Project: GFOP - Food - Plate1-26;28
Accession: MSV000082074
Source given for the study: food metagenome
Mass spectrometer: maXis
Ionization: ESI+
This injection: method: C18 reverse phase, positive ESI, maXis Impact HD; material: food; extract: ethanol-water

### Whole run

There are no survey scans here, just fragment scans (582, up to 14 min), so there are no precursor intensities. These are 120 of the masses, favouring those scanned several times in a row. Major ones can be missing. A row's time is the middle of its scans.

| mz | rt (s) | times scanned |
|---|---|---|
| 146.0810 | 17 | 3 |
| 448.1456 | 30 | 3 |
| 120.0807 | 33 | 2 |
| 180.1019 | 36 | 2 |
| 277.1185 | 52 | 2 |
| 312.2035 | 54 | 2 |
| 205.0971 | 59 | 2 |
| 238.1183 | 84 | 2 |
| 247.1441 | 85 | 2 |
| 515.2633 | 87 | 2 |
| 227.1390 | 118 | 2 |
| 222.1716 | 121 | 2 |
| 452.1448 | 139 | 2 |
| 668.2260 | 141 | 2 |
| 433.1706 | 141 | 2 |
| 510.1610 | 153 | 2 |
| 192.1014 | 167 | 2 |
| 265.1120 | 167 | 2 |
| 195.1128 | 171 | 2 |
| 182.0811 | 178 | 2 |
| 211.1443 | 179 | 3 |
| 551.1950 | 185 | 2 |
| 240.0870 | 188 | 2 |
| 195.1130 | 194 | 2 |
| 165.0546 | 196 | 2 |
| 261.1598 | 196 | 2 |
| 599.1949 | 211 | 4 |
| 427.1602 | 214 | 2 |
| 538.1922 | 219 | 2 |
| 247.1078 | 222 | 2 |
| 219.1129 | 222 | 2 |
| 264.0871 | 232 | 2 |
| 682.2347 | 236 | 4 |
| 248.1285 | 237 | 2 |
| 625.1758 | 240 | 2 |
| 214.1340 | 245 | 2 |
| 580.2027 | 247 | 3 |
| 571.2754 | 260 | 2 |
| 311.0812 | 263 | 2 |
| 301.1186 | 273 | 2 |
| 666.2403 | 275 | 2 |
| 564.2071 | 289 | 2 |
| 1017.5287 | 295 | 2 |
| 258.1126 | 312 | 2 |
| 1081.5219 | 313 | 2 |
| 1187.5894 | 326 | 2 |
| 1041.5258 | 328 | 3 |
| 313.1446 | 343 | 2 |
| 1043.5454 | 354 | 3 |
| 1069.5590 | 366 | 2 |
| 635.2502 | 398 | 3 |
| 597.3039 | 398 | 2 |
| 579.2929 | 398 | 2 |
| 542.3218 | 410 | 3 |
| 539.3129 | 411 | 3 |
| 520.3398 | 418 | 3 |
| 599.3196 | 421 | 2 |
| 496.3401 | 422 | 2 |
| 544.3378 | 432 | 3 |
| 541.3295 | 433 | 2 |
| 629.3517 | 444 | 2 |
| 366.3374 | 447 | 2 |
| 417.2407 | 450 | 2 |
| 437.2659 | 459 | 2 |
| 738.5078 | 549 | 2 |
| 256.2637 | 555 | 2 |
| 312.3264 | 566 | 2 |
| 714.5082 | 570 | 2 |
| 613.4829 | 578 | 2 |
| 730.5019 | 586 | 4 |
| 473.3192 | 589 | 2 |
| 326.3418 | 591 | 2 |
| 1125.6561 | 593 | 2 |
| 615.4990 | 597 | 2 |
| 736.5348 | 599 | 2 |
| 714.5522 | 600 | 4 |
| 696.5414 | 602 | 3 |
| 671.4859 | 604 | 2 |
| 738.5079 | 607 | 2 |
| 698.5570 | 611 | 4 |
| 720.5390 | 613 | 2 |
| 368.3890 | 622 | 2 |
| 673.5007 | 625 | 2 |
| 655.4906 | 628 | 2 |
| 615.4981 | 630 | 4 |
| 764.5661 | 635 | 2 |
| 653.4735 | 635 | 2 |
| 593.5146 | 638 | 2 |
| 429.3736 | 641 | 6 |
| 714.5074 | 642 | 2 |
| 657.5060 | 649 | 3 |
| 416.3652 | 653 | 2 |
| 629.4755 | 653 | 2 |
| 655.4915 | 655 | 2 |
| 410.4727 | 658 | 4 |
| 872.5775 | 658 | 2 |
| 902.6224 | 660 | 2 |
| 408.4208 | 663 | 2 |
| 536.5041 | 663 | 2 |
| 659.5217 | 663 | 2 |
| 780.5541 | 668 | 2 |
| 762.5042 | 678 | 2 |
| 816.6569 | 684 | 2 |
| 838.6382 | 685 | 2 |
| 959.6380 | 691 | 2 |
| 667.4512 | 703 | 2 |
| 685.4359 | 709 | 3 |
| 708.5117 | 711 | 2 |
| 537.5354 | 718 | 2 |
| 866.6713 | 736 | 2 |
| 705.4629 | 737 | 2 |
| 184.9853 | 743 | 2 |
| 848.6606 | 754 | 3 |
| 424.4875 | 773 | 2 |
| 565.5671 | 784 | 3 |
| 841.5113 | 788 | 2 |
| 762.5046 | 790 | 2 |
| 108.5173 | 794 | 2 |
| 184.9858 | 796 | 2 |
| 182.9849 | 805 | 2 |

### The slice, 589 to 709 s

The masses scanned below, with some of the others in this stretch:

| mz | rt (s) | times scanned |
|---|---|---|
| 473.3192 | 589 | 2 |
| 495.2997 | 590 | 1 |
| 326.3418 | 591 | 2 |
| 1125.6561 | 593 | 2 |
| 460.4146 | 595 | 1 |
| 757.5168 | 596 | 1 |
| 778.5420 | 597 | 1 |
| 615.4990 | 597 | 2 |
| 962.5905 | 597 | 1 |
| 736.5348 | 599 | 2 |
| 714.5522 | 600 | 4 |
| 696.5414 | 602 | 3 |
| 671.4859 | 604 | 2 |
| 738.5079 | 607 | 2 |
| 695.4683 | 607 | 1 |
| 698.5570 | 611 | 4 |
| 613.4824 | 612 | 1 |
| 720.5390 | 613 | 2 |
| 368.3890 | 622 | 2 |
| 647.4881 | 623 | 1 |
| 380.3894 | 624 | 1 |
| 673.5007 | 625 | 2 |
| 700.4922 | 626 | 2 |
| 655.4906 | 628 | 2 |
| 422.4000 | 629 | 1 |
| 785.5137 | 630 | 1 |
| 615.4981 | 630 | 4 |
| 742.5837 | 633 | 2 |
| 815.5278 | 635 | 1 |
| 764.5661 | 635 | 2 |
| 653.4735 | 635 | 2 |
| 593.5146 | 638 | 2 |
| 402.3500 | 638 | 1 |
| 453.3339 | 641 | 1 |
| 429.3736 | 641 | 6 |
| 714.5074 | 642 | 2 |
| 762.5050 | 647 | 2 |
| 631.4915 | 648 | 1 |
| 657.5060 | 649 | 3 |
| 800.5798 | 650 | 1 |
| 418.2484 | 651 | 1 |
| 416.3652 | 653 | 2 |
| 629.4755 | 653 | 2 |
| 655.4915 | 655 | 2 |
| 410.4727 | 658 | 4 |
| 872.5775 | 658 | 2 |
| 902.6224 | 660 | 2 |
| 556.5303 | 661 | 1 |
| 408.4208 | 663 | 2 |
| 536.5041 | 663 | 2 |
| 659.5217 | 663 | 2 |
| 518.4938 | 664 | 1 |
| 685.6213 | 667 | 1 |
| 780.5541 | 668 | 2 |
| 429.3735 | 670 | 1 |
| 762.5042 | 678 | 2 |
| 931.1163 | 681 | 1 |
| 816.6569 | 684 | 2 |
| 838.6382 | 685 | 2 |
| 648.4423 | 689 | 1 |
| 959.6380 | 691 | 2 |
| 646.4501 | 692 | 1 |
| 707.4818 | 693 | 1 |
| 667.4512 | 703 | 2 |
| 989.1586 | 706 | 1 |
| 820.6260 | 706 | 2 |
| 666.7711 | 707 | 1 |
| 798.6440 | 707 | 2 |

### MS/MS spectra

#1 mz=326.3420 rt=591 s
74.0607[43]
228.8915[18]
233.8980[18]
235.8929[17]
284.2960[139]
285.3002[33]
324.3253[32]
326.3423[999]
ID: Composition C21H44NO+; not identified further. A better scan would help confirm this.

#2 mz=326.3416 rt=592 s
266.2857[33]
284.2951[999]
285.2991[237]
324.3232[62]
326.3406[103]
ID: C21H44NO+; most likely C21H43NO as [M+H]+. No structure assigned. A better scan would help confirm this. Confidence 0.84.
Fragment ions:
326.3406 precursor
284.2951 C18H38NO+ (C3H6 lost)

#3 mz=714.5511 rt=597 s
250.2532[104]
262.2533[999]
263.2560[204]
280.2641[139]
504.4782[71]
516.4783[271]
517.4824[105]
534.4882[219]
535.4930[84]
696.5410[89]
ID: A weak lead: HexCer 34:2;O3, C40H75NO9, [M+H]+. Confidence 0.53.
Fragment ions:
696.5410 C40H74NO8+ (H2O lost)
534.4882 C34H64NO3+
516.4783 C34H62NO2+
504.4782 C33H62NO2+
280.2641 C18H34NO+
262.2533 C18H32N+
250.2532 C17H32N+

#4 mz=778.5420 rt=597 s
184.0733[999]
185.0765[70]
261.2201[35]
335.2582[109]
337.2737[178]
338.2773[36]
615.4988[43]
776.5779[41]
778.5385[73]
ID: Lipid: PC 36:6 (C44H76NO8P, [M+H]+). Sum composition; the individual chains are not resolved.
Fragment ions:
778.5385 precursor
615.4988 C39H67O5+
337.2737 C21H37O3+
335.2582 C21H35O3+
184.0733 C5H15NO4P+

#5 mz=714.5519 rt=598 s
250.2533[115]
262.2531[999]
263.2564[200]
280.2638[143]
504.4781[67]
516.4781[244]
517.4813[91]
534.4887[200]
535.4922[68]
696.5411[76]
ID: A weak lead: HexCer 34:2;O3, C40H75NO9, [M+H]+. Confidence 0.53.
Fragment ions:
696.5411 C40H74NO8+ (H2O lost)
534.4887 C34H64NO3+
516.4781 C34H62NO2+
504.4781 C33H62NO2+
280.2638 C18H34NO+
262.2531 C18H32N+
250.2533 C17H32N+

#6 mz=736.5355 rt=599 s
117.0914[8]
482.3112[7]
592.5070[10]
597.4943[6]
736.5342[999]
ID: Elutes with scan 3, and the two masses fit one molecule, C40H75NO9, as [M+H]+ there and [M+Na]+ here. From this scan alone: Best ion formula, uncertain: C42H74NO9+. A better scan would help confirm this. Confidence 0.70.
Fragment ions:
736.5342 precursor
592.5070 C40H66NO2+
482.3112 C26H44NO7+
117.0914 C6H13O2+

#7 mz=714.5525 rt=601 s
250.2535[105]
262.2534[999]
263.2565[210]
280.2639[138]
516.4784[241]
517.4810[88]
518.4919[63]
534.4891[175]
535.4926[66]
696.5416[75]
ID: A weak lead: HexCer 34:2;O3, C40H75NO9, [M+H]+. Confidence 0.53.
Fragment ions:
696.5416 C40H74NO8+ (H2O lost)
534.4891 C34H64NO3+
518.4919 C34H64NO2+
516.4784 C34H62NO2+
280.2639 C18H34NO+
262.2534 C18H32N+
250.2535 C17H32N+

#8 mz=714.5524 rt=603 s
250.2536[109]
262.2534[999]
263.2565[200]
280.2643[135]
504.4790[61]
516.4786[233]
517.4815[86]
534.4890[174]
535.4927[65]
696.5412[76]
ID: A weak lead: HexCer 34:2;O3, C40H75NO9, [M+H]+. Confidence 0.53.
Fragment ions:
696.5412 C40H74NO8+ (H2O lost)
534.4890 C34H64NO3+
516.4786 C34H62NO2+
504.4790 C33H62NO2+
280.2643 C18H34NO+
262.2534 C18H32N+
250.2536 C17H32N+

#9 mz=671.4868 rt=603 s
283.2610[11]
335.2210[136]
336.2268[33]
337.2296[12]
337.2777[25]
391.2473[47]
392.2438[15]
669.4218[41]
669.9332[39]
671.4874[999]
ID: Best ion formula, uncertain: C39H68NaO7+.
Fragment ions:
671.4874 precursor
391.2473 C23H35O5+
335.2210 C20H31O4+

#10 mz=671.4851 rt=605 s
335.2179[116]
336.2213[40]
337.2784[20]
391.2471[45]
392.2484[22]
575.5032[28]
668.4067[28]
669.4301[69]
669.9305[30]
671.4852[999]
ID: Best ion formula, uncertain: C39H68NaO7+. A better scan would help confirm this.

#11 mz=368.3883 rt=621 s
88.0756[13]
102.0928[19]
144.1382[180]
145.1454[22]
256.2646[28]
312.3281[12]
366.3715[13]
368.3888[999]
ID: Tentatively 14-methyl-N-octylpentadecanamide, CCCCCCCCNC(=O)CCCCCCCCCCCCC(C)C or a related isomer (C24H49NO, [M+H]+). Confidence 0.51.
Fragment ions:
368.3888 precursor
144.1382 C8H18NO+
88.0756 C4H10NO+

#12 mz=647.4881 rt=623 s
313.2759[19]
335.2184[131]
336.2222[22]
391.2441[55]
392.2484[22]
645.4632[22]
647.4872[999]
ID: C37H68NaO7+; most likely C37H68O7 as [M+Na]+. No structure assigned. Confidence 0.73.
Fragment ions:
647.4872 precursor
391.2441 C21H36NaO5+
335.2184 C18H32NaO4+

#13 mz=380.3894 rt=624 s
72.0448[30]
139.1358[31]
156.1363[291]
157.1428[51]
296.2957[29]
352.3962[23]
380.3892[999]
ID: Composition C25H50NO+; not identified further. A better scan would help confirm this.

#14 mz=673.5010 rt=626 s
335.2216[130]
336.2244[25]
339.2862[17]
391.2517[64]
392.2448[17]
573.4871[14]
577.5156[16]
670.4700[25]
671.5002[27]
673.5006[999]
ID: Best ion formula, uncertain: C39H70NaO7+. Another ion of the same compound would help confirm this.

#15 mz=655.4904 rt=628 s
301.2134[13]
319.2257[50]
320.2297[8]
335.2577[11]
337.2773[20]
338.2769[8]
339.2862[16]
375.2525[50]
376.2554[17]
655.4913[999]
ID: C39H68NaO6+; most likely C39H68O6 as [M+Na]+. No structure assigned. Confidence 0.74. Class: Glycerolipids.
Fragment ions:
655.4913 precursor
375.2525 C23H35O4+
339.2862 C19H40NaO3+
335.2577 C21H35O3+
319.2257 C20H31O3+
301.2134 C18H30NaO2+

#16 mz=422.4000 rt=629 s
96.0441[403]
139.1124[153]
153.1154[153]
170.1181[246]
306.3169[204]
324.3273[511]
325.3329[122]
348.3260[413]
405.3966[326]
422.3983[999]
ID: Best ion formula, uncertain: C27H52NO2+. Confidence 0.65.
Fragment ions:
422.3983 precursor
348.3260 C23H42NO+ (C4H10O lost)
170.1181 C9H16NO2+
139.1124 C9H15O+
96.0441 C5H6NO+

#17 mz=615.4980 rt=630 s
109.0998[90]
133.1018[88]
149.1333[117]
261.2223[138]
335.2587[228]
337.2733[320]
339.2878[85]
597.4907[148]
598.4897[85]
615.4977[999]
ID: Composition C39H67O5+; not identified further. A better scan would help confirm this.

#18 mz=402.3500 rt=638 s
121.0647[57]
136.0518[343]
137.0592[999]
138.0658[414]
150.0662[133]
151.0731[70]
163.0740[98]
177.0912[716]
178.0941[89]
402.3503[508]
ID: Low-mass fragments fit 138.0658 C6H8N3O+, 121.0647 C8H9O+. Formula: undetermined. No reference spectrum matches.

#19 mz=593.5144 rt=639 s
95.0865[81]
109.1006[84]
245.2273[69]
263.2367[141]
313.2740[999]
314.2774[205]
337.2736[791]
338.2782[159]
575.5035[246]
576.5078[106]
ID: Best ion formula, uncertain: C37H69O5+.
Fragment ions:
575.5035 C37H67O4+ (H2O lost)
337.2736 C21H37O3+
313.2740 C19H37O3+
263.2367 C18H31O+
109.1006 C8H13+

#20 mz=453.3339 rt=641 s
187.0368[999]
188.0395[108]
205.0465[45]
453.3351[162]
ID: Best ion formula, uncertain: C28H46NaO3+. Confidence 0.58.
Chance of each structure for C28H46O3 [M+Na]+:
0.11 Cc1c(O)cc2c(c1C=O)OC(C)(CCCC(C)CCCC(C)CCCC(C)C)CC2
0.10 Cc1cc(O)c(C=O)c2c1OC(C)(CCCC(C)CCCC(C)CCCC(C)C)CC2
0.06 CC(=O)c1c(O)ccc2c1OC(C)(CCCC(C)CCCC(C)CCCC(C)C)CC2
0.04 CC(=O)c1cc2c(cc1O)OC(C)(CCCC(C)CCCC(C)CCCC(C)C)CC2
0.69 something else
Fragment ions:
453.3351 precursor
187.0368 C9H8NaO3+

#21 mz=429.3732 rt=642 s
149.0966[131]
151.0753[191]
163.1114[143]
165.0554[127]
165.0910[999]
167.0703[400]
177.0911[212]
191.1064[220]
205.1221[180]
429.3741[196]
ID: Best ion formula, uncertain: C29H49O2+. Confidence 0.58.
Fragment ions:
429.3741 precursor
205.1221 C13H17O2+
191.1064 C12H15O2+
177.0911 C11H13O2+
165.0910 C10H13O2+
163.1114 C11H15O+
151.0753 C9H11O2+
149.0966 C10H13O+

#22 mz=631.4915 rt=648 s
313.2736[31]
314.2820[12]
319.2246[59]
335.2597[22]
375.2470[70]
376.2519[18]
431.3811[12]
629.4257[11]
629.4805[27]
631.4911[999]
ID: Composition C37H68NaO6+; not identified further. A better scan would help confirm this.

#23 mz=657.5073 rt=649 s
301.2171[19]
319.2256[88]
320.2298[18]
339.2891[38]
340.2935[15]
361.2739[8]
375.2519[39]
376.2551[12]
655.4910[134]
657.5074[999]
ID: Composition C39H70NaO6+; not identified further. Confidence 0.97.
Fragment ions:
657.5074 precursor
375.2519 C23H35O4+
361.2739 C23H37O3+
339.2891 C21H39O3+
319.2256 C20H31O3+
301.2171 C20H29O2+

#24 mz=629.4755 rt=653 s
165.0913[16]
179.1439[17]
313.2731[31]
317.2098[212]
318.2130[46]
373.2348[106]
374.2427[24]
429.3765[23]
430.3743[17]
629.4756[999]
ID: Best ion formula, uncertain: C37H66NaO6+.
Fragment ions:
629.4756 precursor
374.2427 C21H35NaO4+•
373.2348 C21H34NaO4+
317.2098 C20H29O3+
313.2731 C19H37O3+
179.1439 C12H19O+
165.0913 C10H13O2+

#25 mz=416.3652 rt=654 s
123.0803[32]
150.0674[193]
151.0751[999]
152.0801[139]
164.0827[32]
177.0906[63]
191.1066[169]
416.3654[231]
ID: Ranked ion formulas (unconfirmed): C24H51NO2P+ 0.19. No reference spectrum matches.

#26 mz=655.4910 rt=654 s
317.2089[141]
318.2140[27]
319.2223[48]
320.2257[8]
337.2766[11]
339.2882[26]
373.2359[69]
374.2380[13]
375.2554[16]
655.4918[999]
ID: Best ion formula, uncertain: C39H68NaO6+.
Fragment ions:
655.4918 precursor
339.2882 C21H39O3+
317.2089 C18H30NaO3+

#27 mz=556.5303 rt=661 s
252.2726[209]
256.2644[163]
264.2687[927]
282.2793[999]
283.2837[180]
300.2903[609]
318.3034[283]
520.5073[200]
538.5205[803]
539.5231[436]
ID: A weak lead: Cer 34:0;O3, C34H69NO4, [M+H]+. Confidence 0.57.
Fragment ions:
538.5205 C34H68NO3+ (H2O lost)
520.5073 C34H66NO2+ (2 H2O lost)
300.2903 C18H38NO2+
282.2793 C18H36NO+
264.2687 C18H34N+

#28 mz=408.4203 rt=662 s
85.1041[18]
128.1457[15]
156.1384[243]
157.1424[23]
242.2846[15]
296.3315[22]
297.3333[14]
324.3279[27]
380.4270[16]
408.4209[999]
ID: C27H54NO+; most likely C27H53NO as [M+H]+. No structure assigned. Confidence 0.80.
Fragment ions:
408.4209 precursor
296.3315 C20H42N+
242.2846 C16H36N+
156.1384 C9H18NO+

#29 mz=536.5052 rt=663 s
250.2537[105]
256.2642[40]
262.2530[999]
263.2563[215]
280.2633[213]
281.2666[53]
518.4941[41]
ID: A weak lead: Cer 34:2;O2, C34H65NO3, [M+H]+. Confidence 0.54.
Fragment ions:
518.4941 C34H64NO2+ (H2O lost)
280.2633 C18H34NO+
262.2530 C18H32N+
250.2537 C17H32N+

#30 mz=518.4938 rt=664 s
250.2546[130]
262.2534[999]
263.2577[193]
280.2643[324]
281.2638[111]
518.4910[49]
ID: Appears at about the same time as scan 29, and the two masses fit one molecule, C34H65NO3, as [M+H]+ there and [M+H-H2O]+ here. A weak lead: Cer 34:2;O2, C34H65NO3, [M+H-H2O]+. Confidence 0.63.
Fragment ions:
518.4910 precursor
280.2643 C18H34NO+
262.2534 C18H32N+

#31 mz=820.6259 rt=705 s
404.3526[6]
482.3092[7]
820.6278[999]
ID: A weak lead: HexCer 40:2;O3, C46H87NO9, [M+Na]+. Another ion of the same compound would help confirm this. Confidence 0.55.
Fragment ions:
820.6278 precursor
404.3526 C26H46NO2+

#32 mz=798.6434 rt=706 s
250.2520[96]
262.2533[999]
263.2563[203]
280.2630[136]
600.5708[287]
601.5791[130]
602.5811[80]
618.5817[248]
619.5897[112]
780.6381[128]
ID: Elutes with scan 31, and the two masses fit one molecule, C46H87NO9, as [M+Na]+ there and [M+H]+ here. A weak lead: HexCer 40:2;O3, C46H87NO9, [M+H]+. Confidence 0.60.
Fragment ions:
618.5817 C40H76NO3+
601.5791 C40H75NO2+•
600.5708 C40H74NO2+
280.2630 C18H34NO+
262.2533 C18H32N+
250.2520 C17H32N+

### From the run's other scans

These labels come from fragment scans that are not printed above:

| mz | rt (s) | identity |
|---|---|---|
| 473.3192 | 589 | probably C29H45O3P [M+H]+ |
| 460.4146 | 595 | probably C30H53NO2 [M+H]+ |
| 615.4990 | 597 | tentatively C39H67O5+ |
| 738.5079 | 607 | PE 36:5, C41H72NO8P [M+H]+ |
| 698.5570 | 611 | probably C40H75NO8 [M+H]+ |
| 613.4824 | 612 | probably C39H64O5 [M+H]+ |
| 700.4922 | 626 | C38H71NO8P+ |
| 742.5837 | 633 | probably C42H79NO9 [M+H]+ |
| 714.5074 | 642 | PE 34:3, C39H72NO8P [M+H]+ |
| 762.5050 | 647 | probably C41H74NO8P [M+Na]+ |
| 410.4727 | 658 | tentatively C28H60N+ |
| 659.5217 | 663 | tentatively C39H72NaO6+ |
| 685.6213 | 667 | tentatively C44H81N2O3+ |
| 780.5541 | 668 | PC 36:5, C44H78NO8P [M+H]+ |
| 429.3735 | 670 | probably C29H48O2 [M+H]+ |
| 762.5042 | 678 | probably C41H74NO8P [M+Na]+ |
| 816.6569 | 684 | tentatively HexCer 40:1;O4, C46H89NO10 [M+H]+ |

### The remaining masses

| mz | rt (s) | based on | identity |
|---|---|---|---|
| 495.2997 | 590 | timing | probably [M+Na]+ of the molecule that gives 473.3192 (C29H45O3P) |
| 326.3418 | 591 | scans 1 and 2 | probably C21H43NO [M+H]+ |
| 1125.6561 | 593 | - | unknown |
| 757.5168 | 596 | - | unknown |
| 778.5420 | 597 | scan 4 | PC 36:6, C44H76NO8P [M+H]+ |
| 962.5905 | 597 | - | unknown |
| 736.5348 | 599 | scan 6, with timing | tentatively C42H74NO9+, though it may just be [M+Na]+ of the molecule that gives 714.5522 (tentatively HexCer 34:2;O3) |
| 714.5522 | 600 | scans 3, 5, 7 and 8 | tentatively HexCer 34:2;O3, C40H75NO9 [M+H]+ |
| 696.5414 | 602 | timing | probably [M+H-H2O]+ of the molecule that gives 714.5522 (tentatively HexCer 34:2;O3) |
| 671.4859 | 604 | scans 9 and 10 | tentatively C39H68NaO7+ |
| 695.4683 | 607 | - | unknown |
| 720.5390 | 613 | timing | probably [M+Na]+ of the molecule that gives 698.5570 (C40H75NO8) |
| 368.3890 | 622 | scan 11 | tentatively 14-methyl-N-octylpentadecanamide or an isomer, C24H49NO [M+H]+ |
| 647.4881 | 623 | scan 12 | probably C37H68O7 [M+Na]+ |
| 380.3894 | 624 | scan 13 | probably C25H50NO+ |
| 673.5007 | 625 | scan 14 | tentatively C39H70NaO7+ |
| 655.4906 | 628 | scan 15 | probably C39H68O6 [M+Na]+ |
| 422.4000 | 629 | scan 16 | tentatively C27H52NO2+ |
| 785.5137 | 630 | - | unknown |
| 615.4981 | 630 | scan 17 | probably C39H67O5+ |
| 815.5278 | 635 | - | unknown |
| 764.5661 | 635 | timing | probably [M+Na]+ of the molecule that gives 742.5837 (C42H79NO9) |
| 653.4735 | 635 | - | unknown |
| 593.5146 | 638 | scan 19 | tentatively C37H69O5+ |
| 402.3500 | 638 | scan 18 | unknown |
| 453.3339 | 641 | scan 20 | tentatively C28H46NaO3+ |
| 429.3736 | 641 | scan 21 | tentatively C29H49O2+ |
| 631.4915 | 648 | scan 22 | probably C37H68NaO6+ |
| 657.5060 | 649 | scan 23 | C39H70NaO6+ |
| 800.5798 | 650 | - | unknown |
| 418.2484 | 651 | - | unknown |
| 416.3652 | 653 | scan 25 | unknown |
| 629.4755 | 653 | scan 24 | tentatively C37H66NaO6+ |
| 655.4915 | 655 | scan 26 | tentatively C39H68NaO6+ |
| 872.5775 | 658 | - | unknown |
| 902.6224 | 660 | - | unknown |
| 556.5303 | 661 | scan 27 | tentatively Cer 34:0;O3, C34H69NO4 [M+H]+ |
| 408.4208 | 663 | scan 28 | probably C27H53NO [M+H]+ |
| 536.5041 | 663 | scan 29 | tentatively Cer 34:2;O2, C34H65NO3 [M+H]+ |
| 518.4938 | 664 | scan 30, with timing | probably [M+H-H2O]+ of the molecule that gives 536.5041 (tentatively Cer 34:2;O2) |
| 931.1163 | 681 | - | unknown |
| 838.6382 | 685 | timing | probably [M+Na]+ of the molecule that gives 816.6569 (tentatively HexCer 40:1;O4) |
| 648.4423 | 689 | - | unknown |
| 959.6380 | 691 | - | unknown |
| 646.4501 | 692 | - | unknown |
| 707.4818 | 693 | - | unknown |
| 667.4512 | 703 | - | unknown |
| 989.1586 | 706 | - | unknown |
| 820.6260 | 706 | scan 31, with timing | probably [M+Na]+ of the molecule that gives 798.6440 (tentatively HexCer 40:2;O3) |
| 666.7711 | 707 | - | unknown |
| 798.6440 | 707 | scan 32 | tentatively HexCer 40:2;O3, C46H87NO9 [M+H]+ |

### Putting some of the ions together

- At 589 s, 2 masses probably come from one molecule, C29H45O3P: 473.3192 [M+H]+ and 495.2997 [M+Na]+.
- At 600 s, 2 masses probably come from one molecule, tentatively HexCer 34:2;O3 (C40H75NO9): 714.5522 [M+H]+ and 696.5414 [M+H-H2O]+.
- At 611 s, 2 masses probably come from one molecule, C40H75NO8: 698.5570 [M+H]+ and 720.5390 [M+Na]+.
- At 633 s, 2 masses probably come from one molecule, C42H79NO9: 742.5837 [M+H]+ and 764.5661 [M+Na]+.
- At 663 s, 2 masses probably come from one molecule, tentatively Cer 34:2;O2 (C34H65NO3): 536.5041 [M+H]+ and 518.4938 [M+H-H2O]+.
- At 684 s, 2 masses probably come from one molecule, tentatively HexCer 40:1;O4 (C46H89NO10): 816.6569 [M+H]+ and 838.6382 [M+Na]+.
- At 707 s, 2 masses probably come from one molecule, tentatively HexCer 40:2;O3 (C46H87NO9): 798.6440 [M+H]+ and 820.6260 [M+Na]+.